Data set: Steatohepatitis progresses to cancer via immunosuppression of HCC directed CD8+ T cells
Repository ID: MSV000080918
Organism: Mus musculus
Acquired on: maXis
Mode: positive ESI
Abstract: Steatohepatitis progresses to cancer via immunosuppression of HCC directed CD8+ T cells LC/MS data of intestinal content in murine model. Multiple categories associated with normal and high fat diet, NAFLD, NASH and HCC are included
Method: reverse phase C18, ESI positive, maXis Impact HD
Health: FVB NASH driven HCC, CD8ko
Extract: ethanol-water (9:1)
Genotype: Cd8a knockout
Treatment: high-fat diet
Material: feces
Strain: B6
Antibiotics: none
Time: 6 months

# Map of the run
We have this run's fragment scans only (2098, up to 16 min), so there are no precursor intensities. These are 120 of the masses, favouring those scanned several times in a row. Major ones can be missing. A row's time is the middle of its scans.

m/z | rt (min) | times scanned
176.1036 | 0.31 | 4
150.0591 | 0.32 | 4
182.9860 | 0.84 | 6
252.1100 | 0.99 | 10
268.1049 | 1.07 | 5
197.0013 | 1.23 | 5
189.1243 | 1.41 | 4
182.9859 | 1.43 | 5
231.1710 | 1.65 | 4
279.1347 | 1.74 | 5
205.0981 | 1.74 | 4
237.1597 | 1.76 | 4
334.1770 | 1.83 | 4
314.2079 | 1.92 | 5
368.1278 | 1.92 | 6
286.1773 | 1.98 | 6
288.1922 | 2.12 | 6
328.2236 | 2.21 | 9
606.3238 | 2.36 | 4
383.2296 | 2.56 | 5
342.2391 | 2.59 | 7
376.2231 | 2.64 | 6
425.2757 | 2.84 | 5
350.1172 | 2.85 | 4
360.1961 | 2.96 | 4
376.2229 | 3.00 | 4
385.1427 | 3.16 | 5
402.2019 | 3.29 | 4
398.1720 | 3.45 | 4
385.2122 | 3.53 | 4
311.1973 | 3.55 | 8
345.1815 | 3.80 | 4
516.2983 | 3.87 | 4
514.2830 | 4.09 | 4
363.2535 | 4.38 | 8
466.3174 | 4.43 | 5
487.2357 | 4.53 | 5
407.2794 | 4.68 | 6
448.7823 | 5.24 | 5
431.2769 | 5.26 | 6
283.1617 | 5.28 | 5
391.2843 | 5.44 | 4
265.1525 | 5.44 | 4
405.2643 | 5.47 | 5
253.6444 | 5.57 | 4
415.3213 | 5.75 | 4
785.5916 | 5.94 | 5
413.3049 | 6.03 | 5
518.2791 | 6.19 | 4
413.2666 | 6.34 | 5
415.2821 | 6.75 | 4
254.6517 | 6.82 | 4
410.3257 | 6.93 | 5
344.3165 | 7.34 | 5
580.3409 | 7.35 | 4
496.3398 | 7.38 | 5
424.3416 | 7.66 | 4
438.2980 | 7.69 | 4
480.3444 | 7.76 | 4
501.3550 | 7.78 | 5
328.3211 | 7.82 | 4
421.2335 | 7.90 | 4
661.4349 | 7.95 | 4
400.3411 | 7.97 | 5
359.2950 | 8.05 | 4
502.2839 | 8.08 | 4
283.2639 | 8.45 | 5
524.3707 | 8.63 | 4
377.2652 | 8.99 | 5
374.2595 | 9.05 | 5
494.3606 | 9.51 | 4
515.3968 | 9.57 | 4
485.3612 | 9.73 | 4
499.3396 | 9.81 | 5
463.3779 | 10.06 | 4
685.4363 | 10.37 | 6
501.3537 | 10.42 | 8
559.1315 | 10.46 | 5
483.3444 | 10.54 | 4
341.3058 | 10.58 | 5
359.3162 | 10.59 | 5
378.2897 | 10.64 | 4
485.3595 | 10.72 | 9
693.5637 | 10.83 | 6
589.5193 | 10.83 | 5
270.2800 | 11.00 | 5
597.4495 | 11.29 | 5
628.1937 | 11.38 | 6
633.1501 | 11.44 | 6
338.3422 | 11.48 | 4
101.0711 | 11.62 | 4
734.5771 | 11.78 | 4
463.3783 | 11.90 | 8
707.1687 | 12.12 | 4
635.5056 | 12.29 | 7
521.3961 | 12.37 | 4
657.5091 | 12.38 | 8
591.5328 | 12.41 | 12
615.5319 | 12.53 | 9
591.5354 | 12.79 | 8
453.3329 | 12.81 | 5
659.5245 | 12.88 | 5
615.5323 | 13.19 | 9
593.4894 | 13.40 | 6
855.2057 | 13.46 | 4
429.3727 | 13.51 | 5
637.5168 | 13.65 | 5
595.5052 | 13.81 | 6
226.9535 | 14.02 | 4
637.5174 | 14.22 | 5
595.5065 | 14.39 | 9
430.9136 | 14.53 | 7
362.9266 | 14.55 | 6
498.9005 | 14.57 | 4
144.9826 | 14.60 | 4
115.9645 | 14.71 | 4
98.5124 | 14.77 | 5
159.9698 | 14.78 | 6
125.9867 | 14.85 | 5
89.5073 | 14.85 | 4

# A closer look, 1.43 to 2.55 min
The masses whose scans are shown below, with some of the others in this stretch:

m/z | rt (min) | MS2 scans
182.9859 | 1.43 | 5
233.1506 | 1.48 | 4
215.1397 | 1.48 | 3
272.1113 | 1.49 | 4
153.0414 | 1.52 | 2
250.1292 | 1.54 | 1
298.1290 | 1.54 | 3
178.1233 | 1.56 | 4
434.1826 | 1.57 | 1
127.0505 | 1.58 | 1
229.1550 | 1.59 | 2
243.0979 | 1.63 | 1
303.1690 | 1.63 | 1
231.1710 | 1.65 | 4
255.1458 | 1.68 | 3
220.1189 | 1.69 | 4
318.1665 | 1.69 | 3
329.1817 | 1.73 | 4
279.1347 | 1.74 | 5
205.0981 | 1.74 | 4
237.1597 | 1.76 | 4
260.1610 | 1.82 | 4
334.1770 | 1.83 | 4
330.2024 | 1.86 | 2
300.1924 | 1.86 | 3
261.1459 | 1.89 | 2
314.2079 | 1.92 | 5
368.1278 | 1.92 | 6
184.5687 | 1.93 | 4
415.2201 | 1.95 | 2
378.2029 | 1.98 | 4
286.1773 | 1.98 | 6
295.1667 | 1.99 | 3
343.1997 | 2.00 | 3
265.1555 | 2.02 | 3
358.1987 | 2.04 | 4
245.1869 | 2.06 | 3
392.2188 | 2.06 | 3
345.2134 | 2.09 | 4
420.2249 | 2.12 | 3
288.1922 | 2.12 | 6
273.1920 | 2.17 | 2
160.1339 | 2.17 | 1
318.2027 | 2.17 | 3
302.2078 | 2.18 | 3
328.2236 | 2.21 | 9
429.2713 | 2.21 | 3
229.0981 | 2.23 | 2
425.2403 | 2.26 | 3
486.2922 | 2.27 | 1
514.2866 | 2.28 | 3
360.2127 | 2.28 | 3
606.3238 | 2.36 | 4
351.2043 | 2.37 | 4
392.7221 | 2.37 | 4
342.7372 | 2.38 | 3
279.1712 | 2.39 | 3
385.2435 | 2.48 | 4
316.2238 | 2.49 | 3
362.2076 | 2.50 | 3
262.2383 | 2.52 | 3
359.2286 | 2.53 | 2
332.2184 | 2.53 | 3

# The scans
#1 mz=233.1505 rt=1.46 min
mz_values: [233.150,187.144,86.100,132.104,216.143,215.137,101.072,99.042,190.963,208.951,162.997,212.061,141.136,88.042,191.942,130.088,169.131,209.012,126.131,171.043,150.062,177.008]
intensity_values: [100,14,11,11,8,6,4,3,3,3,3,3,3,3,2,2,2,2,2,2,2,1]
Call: Tentative composition C10H21N2O4+.

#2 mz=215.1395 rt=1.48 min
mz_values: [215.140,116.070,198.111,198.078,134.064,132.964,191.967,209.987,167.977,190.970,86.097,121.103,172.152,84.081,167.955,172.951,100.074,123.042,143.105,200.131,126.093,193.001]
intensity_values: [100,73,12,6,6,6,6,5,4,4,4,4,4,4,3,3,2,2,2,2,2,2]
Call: Likely formula C10H18N2O3 ([M+H]+, ion C10H19N2O3+).
Peaks:
  215.140 = C10H19N2O3+ (precursor)
  198.111 = C10H16NO3+
  116.070 = C5H10NO2+
  86.097 = C5H12N+
  84.081 = C5H10N+
Possible structures for C10H18N2O3 [M+H]+ (probability):
  Valylproline, CC(C)C(N)C(=O)N1CCCC1C(=O)O: 0.25
  something else: 0.75

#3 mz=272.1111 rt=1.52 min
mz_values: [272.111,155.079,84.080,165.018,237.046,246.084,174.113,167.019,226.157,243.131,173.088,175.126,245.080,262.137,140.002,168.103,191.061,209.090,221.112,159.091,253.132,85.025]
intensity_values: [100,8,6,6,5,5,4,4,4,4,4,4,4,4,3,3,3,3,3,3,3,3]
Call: Ion formula C10H19NNaO6+; adduct and structure open. Another ion of the same compound would help confirm this.

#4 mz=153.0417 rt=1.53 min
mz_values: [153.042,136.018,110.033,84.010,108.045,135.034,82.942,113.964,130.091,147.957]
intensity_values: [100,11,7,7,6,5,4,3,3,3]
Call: Tentative composition C5H5N4O2+.

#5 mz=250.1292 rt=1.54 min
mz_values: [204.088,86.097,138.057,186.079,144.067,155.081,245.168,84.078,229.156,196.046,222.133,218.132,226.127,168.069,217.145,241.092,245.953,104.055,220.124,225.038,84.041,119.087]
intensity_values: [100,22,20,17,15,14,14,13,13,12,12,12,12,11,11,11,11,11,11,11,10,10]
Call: Tentative composition C10H20NO6+.

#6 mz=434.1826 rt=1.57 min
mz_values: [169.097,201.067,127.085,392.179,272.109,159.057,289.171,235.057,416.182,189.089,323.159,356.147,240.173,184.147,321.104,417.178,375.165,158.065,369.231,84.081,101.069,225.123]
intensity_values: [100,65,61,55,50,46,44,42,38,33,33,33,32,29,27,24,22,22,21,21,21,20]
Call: By mass alone: 84.081 C5H10N+. No formula scored well. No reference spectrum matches.

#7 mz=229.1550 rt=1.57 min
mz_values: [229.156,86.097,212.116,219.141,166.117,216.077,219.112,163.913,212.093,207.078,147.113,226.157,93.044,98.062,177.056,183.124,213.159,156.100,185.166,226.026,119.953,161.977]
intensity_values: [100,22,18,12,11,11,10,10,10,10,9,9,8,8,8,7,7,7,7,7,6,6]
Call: Tentative composition C11H21N2O3+. A better scan would help confirm this.

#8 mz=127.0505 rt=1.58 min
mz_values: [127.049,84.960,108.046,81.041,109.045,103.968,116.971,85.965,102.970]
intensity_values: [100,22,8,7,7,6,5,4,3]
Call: Tentative composition C5H7N2O2+. A better scan would help confirm this.

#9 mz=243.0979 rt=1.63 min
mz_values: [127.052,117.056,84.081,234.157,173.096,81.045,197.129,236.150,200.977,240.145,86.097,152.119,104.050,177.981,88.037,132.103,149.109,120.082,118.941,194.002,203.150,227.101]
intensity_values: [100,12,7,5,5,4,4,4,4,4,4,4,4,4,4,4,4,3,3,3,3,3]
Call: Likely formula C10H14N2O5 ([M+H]+, ion C10H15N2O5+). Some main peaks are unassigned, so the spectrum may be mixed.

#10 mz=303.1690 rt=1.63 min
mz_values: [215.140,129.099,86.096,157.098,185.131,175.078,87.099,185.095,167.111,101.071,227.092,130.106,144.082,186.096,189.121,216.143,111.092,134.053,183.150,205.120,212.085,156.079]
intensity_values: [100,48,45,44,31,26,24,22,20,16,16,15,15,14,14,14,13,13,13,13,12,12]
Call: By mass alone: 111.092 C6H11N2+, 101.071 C4H9N2O+, 86.096 C5H12N+. No formula scored well. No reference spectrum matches.

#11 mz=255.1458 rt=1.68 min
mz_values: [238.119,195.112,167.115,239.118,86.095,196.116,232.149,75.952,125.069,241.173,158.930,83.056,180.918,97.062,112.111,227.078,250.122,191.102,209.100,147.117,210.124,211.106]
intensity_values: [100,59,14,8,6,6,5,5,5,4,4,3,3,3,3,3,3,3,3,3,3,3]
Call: Likely formula C11H18N4O3 ([M+H]+, ion C11H19N4O3+).
Peaks:
  238.119 = C11H16N3O3+
  195.112 = C10H15N2O2+
  167.115 = C4H15N4O3+
  125.069 = C6H9N2O+
  86.095 = C5H12N+
Possible structures for C11H18N4O3 [M+H]+ (probability):
  NC(=O)NCCCC1NC(=O)C2CCCN2C1=O (in silico): 0.22
  something else: 0.78

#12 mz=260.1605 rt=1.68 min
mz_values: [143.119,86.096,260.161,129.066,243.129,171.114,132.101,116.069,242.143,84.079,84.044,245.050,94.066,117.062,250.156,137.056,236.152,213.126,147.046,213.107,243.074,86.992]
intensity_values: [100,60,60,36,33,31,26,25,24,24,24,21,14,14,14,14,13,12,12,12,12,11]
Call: Tentative composition C11H22N3O4+.
Peaks:
  260.161 = C11H22N3O4+ (precursor)
  171.114 = C8H15N2O2+
  143.119 = C7H15N2O+
  137.056 = C3H9N2O4+
  132.101 = C6H14NO2+
  129.066 = C5H9N2O2+
  116.069 = C5H10NO2+
  94.066 = C6H8N+
  86.096 = C5H12N+
  84.079 = C5H10N+
  84.044 = C4H6NO+

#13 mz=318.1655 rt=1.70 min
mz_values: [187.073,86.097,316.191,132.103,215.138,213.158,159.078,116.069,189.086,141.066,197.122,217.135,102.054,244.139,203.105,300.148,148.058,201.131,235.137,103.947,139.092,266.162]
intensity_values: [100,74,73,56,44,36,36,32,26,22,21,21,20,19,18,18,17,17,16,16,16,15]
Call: Likely formula C13H23N3O6 ([M+H]+, ion C13H24N3O6+). A better scan would help confirm this.
Peaks:
  215.138 = C10H19N2O3+
  213.158 = C11H21N2O2+
  189.086 = C7H13N2O4+
  141.066 = C6H9N2O2+
  132.103 = C6H14NO2+
  116.069 = C5H10NO2+
  102.054 = C4H8NO2+
  86.097 = C5H12N+

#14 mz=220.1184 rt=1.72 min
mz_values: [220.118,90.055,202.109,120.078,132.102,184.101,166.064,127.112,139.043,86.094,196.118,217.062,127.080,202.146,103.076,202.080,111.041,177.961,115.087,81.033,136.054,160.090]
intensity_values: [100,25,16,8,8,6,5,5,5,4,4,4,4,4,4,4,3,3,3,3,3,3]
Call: Tentatively pantothenic acid, CC(C)(CO)C(O)C(=O)NCCC(=O)O or a related isomer (C9H17NO5, [M+H]+).

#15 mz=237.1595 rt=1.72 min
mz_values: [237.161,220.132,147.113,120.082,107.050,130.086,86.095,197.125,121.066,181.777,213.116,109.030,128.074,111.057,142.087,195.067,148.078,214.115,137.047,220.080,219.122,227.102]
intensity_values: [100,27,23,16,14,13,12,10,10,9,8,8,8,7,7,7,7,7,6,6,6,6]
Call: Tentative composition C13H21N2O2+.
Peaks:
  237.161 = C13H21N2O2+ (precursor)
  220.132 = C13H18NO2+
  147.113 = C6H15N2O2+
  142.087 = C7H12NO2+
  130.086 = C6H12NO2+
  121.066 = C8H9O+
  120.082 = C8H10N+
  107.050 = C7H7O+
  86.095 = C5H12N+
Possible structures for C13H20N2O2 [M+H]+ (probability):
  N-(4-aminobutyl)-3-(4-hydroxyphenyl)propanimidic acid, NCCCCNC(=O)CCc1ccc(O)cc1: 0.19
  N-(3-aminopropyl)-3-(4-methoxyphenyl)propanamide, COc1ccc(CCC(=O)NCCCN)cc1: 0.06
  something else: 0.75

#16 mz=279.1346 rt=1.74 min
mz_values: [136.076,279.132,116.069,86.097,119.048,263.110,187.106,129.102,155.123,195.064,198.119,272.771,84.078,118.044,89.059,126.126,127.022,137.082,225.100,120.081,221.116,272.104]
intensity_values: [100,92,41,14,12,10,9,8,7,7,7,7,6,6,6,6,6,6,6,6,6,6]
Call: Likely formula C14H18N2O4 ([M+H]+, ion C14H19N2O4+). Class: Carboxylic acids and derivatives.
Peaks:
  279.132 = C14H19N2O4+ (precursor)
  221.116 = C13H17O3+
  195.064 = C10H11O4+
  187.106 = C8H15N2O3+
  137.082 = C5H13O4+
  136.076 = C8H10NO+
  129.102 = C6H13N2O+
  120.081 = C8H10N+
  119.048 = C8H7O+
  116.069 = C5H10NO2+
  86.097 = C5H12N+
Possible structures for C14H18N2O4 [M+H]+ (probability):
  tyrosyl-proline, NC(Cc1ccc(O)cc1)C(=O)N1CCCC1C(=O)O: 0.14
  something else: 0.86

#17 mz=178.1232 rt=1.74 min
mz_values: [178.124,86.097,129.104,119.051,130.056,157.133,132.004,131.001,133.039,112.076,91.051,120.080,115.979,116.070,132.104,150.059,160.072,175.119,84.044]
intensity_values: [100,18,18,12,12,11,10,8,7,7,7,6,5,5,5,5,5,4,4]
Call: Tentative composition C11H16NO+.

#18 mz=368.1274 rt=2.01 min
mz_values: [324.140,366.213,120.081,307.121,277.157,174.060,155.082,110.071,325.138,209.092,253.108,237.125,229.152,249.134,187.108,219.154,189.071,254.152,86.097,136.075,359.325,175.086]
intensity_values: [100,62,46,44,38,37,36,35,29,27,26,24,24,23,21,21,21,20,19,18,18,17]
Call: Likely formula C16H21N3O5S ([M+H]+, ion C16H22N3O5S+). Class: Carboxylic acids and derivatives. A better scan would help confirm this.
Peaks:
  324.140 = C15H22N3O3S+
  277.157 = C15H21N2O3+
  254.152 = C12H20N3O3+
  209.092 = C10H13N2O3+
  187.108 = C8H15N2O3+
  175.086 = C10H11N2O+
  155.082 = C7H11N2O2+
  136.075 = C8H10NO+
  120.081 = C8H10N+
  110.071 = C5H8N3+
  86.097 = C5H12N+
Possible structures for C16H21N3O5S [M+H]+ (probability):
  CC1(C)SC(C(NC(=O)C(N)c2ccccc2)C(=O)O)NC1C(=O)O: 0.46
  something else: 0.54

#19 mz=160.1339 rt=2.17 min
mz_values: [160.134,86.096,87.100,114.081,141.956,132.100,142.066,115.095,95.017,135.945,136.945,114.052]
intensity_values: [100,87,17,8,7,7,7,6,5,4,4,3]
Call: Tentative composition C8H18NO2+.
Peaks:
  160.134 = C8H18NO2+ (precursor)
  86.096 = C5H12N+

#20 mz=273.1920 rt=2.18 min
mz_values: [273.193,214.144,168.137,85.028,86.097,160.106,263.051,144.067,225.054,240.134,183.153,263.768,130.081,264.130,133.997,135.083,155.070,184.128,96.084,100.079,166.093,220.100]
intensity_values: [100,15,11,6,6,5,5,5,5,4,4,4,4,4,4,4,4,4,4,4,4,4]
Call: Ion formula C12H25N4O3+; adduct and structure open. A better scan would help confirm this.

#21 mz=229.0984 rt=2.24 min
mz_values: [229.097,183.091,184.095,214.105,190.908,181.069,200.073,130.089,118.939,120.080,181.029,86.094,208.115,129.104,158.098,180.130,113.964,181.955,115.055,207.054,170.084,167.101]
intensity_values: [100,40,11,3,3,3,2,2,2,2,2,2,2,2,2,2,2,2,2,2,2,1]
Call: [M+H]+ of C13H12N2O2; best candidate, uncertain: CC1=NC(C(=O)O)Cc2c1[nH]c1ccccc21. A better scan would help confirm this.
Peaks:
  229.097 = C13H13N2O2+ (precursor)
  200.073 = C12H10NO2+
  183.091 = C12H11N2+
  158.098 = C11H12N+
  120.080 = C8H10N+
  115.055 = C9H7+
Possible structures for C13H12N2O2 [M+H]+ (probability):
  CC1=NC(C(=O)O)Cc2c1[nH]c1ccccc21: 0.56
  something else: 0.44

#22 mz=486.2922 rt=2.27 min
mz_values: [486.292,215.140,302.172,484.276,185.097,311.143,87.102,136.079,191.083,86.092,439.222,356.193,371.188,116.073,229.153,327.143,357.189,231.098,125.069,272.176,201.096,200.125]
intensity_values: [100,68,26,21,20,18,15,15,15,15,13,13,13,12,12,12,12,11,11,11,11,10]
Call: Likely formula C22H39N5O7 ([M+H]+, ion C22H40N5O7+). Class: Polypeptides. A better scan would help confirm this.
Peaks:
  486.292 = C22H40N5O7+ (precursor)
  327.143 = C16H23O7+
  302.172 = C13H24N3O5+
  231.098 = C9H15N2O5+
  215.140 = C10H19N2O3+
  201.096 = C7H13N4O3+
  191.083 = C10H11N2O2+
  185.097 = C13H13O+
Possible structures for C22H39N5O7 [M+H]+ (probability):
  CC(C)CC(N)C(=O)NC(C)C(=O)NC(CO)C(=O)N1CCCC1C(=O)NC(C(=O)O)C(C)C (in silico): 0.08
  CC(C)CC(NC(=O)C(C)N)C(=O)NC(CO)C(=O)N1CCCC1C(=O)NC(C(=O)O)C(C)C (in silico): 0.03
  something else: 0.89

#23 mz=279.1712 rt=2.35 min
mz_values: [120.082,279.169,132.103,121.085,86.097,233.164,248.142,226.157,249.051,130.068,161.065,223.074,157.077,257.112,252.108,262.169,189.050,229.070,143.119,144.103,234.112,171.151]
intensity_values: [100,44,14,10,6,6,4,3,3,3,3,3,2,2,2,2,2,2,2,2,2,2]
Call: Tentative: H-Phe-Leu-OH (C15H22N2O3, [M+H]+), c1ccccc1CC(N)C(=O)NC(CC(C)C)C(=O)O, or a close isomer. The spectrum does not separate it from Phenylalanylisoleucine (CCC(C)C(NC(=O)C(N)Cc1ccccc1)C(=O)O). Compound class: Carboxylic acids and derivatives.
Peaks:
  279.169 = C15H23N2O3+ (precursor)
  233.164 = C14H21N2O+
  132.103 = C6H14NO2+
  120.082 = C8H10N+
  86.097 = C5H12N+

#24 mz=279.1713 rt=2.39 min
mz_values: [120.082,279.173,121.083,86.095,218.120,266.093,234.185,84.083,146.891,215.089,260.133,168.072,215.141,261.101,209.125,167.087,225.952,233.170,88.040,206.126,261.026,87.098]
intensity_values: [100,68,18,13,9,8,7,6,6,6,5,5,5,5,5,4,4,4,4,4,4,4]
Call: Likely formula C15H22N2O3 ([M+H]+, ion C15H23N2O3+). Class: Carboxylic acids and derivatives.
Peaks:
  279.173 = C15H23N2O3+ (precursor)
  218.120 = C13H16NO2+
  167.087 = C13H11+
  120.082 = C8H10N+
  88.040 = C3H6NO2+
  86.095 = C5H12N+
Possible structures for C15H22N2O3 [M+H]+ (probability):
  Phenylalanylisoleucine, CCC(C)C(NC(=O)C(N)Cc1ccccc1)C(=O)O: 0.08
  CC(C)(C)C(NC(=O)C(N)Cc1ccccc1)C(=O)O: 0.04
  something else: 0.88

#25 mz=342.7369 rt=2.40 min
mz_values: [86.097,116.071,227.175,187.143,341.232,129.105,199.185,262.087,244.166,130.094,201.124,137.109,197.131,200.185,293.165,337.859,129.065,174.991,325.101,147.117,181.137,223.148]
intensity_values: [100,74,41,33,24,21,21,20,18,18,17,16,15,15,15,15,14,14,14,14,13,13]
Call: By mass alone: 116.071 C5H10NO2+, 86.097 C5H12N+. No formula scored well. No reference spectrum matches.

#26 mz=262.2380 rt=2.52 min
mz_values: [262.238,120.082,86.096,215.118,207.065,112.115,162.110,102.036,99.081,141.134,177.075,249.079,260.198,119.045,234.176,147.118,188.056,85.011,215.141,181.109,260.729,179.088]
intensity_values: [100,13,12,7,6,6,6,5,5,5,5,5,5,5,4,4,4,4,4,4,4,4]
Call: By mass alone: 86.096 C5H12N+. No formula scored well. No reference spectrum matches.

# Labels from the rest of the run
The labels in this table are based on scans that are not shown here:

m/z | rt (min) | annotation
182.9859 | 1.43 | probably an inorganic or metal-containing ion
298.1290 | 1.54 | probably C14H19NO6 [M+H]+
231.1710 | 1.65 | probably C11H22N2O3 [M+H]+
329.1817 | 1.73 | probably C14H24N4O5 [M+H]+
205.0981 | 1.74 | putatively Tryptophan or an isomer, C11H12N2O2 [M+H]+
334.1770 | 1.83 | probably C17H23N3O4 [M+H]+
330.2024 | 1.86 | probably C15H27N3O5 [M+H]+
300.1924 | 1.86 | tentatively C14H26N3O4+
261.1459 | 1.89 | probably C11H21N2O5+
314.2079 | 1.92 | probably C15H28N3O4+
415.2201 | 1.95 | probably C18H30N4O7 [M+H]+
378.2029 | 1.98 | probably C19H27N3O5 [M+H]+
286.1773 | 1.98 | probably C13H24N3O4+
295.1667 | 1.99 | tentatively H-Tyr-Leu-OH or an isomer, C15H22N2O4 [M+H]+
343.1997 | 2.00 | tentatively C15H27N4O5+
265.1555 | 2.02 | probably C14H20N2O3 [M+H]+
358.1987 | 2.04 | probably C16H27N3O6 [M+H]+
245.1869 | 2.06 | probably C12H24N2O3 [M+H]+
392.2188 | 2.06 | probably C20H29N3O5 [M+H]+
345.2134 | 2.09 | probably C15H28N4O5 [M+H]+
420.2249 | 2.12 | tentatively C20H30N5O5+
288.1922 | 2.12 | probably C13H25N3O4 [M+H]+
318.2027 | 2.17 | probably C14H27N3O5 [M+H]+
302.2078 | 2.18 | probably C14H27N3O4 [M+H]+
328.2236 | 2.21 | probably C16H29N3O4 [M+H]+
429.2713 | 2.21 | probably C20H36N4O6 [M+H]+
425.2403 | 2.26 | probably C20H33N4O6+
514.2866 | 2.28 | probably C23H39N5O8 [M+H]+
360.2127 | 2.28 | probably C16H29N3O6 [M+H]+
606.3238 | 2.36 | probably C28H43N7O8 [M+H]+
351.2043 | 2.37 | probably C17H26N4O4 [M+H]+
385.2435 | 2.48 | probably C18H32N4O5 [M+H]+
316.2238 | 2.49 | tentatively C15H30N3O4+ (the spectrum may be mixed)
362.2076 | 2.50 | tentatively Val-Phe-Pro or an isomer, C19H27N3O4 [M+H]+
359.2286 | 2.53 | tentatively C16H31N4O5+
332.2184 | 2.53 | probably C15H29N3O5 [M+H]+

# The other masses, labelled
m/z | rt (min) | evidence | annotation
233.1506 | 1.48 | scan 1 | tentatively C10H21N2O4+
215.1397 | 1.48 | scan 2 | probably C10H18N2O3 [M+H]+
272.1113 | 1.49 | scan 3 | probably C10H19NNaO6+
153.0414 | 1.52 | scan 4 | tentatively C5H5N4O2+
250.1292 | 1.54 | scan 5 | tentatively C10H20NO6+
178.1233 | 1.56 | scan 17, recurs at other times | tentatively C11H16NO+ (perhaps background, or a peak's tail)
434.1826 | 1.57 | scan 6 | unlabelled
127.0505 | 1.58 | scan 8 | tentatively C5H7N2O2+
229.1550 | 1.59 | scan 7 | tentatively C11H21N2O3+
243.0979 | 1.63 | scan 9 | probably C10H14N2O5 [M+H]+ (the spectrum may be mixed)
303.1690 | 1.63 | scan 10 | unlabelled
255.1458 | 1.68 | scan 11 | probably C11H18N4O3 [M+H]+
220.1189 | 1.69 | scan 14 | tentatively pantothenic acid or an isomer, C9H17NO5 [M+H]+
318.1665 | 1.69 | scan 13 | probably C13H23N3O6 [M+H]+
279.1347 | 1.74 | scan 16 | probably C14H18N2O4 [M+H]+
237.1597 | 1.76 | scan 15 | tentatively C13H21N2O2+
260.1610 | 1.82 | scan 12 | tentatively C11H22N3O4+
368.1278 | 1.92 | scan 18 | probably C16H21N3O5S [M+H]+
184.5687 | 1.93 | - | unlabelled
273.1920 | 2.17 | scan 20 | probably C12H25N4O3+
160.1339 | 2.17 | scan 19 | tentatively C8H18NO2+
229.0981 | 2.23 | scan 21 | tentatively CC1=NC(C(=O)O)Cc2c1[nH]c1ccccc21, C13H12N2O2 [M+H]+
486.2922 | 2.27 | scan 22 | probably C22H39N5O7 [M+H]+
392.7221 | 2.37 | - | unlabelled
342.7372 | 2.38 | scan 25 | unlabelled
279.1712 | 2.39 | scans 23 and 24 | tentatively H-Phe-Leu-OH or an isomer, C15H22N2O3 [M+H]+
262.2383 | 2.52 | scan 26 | unlabelled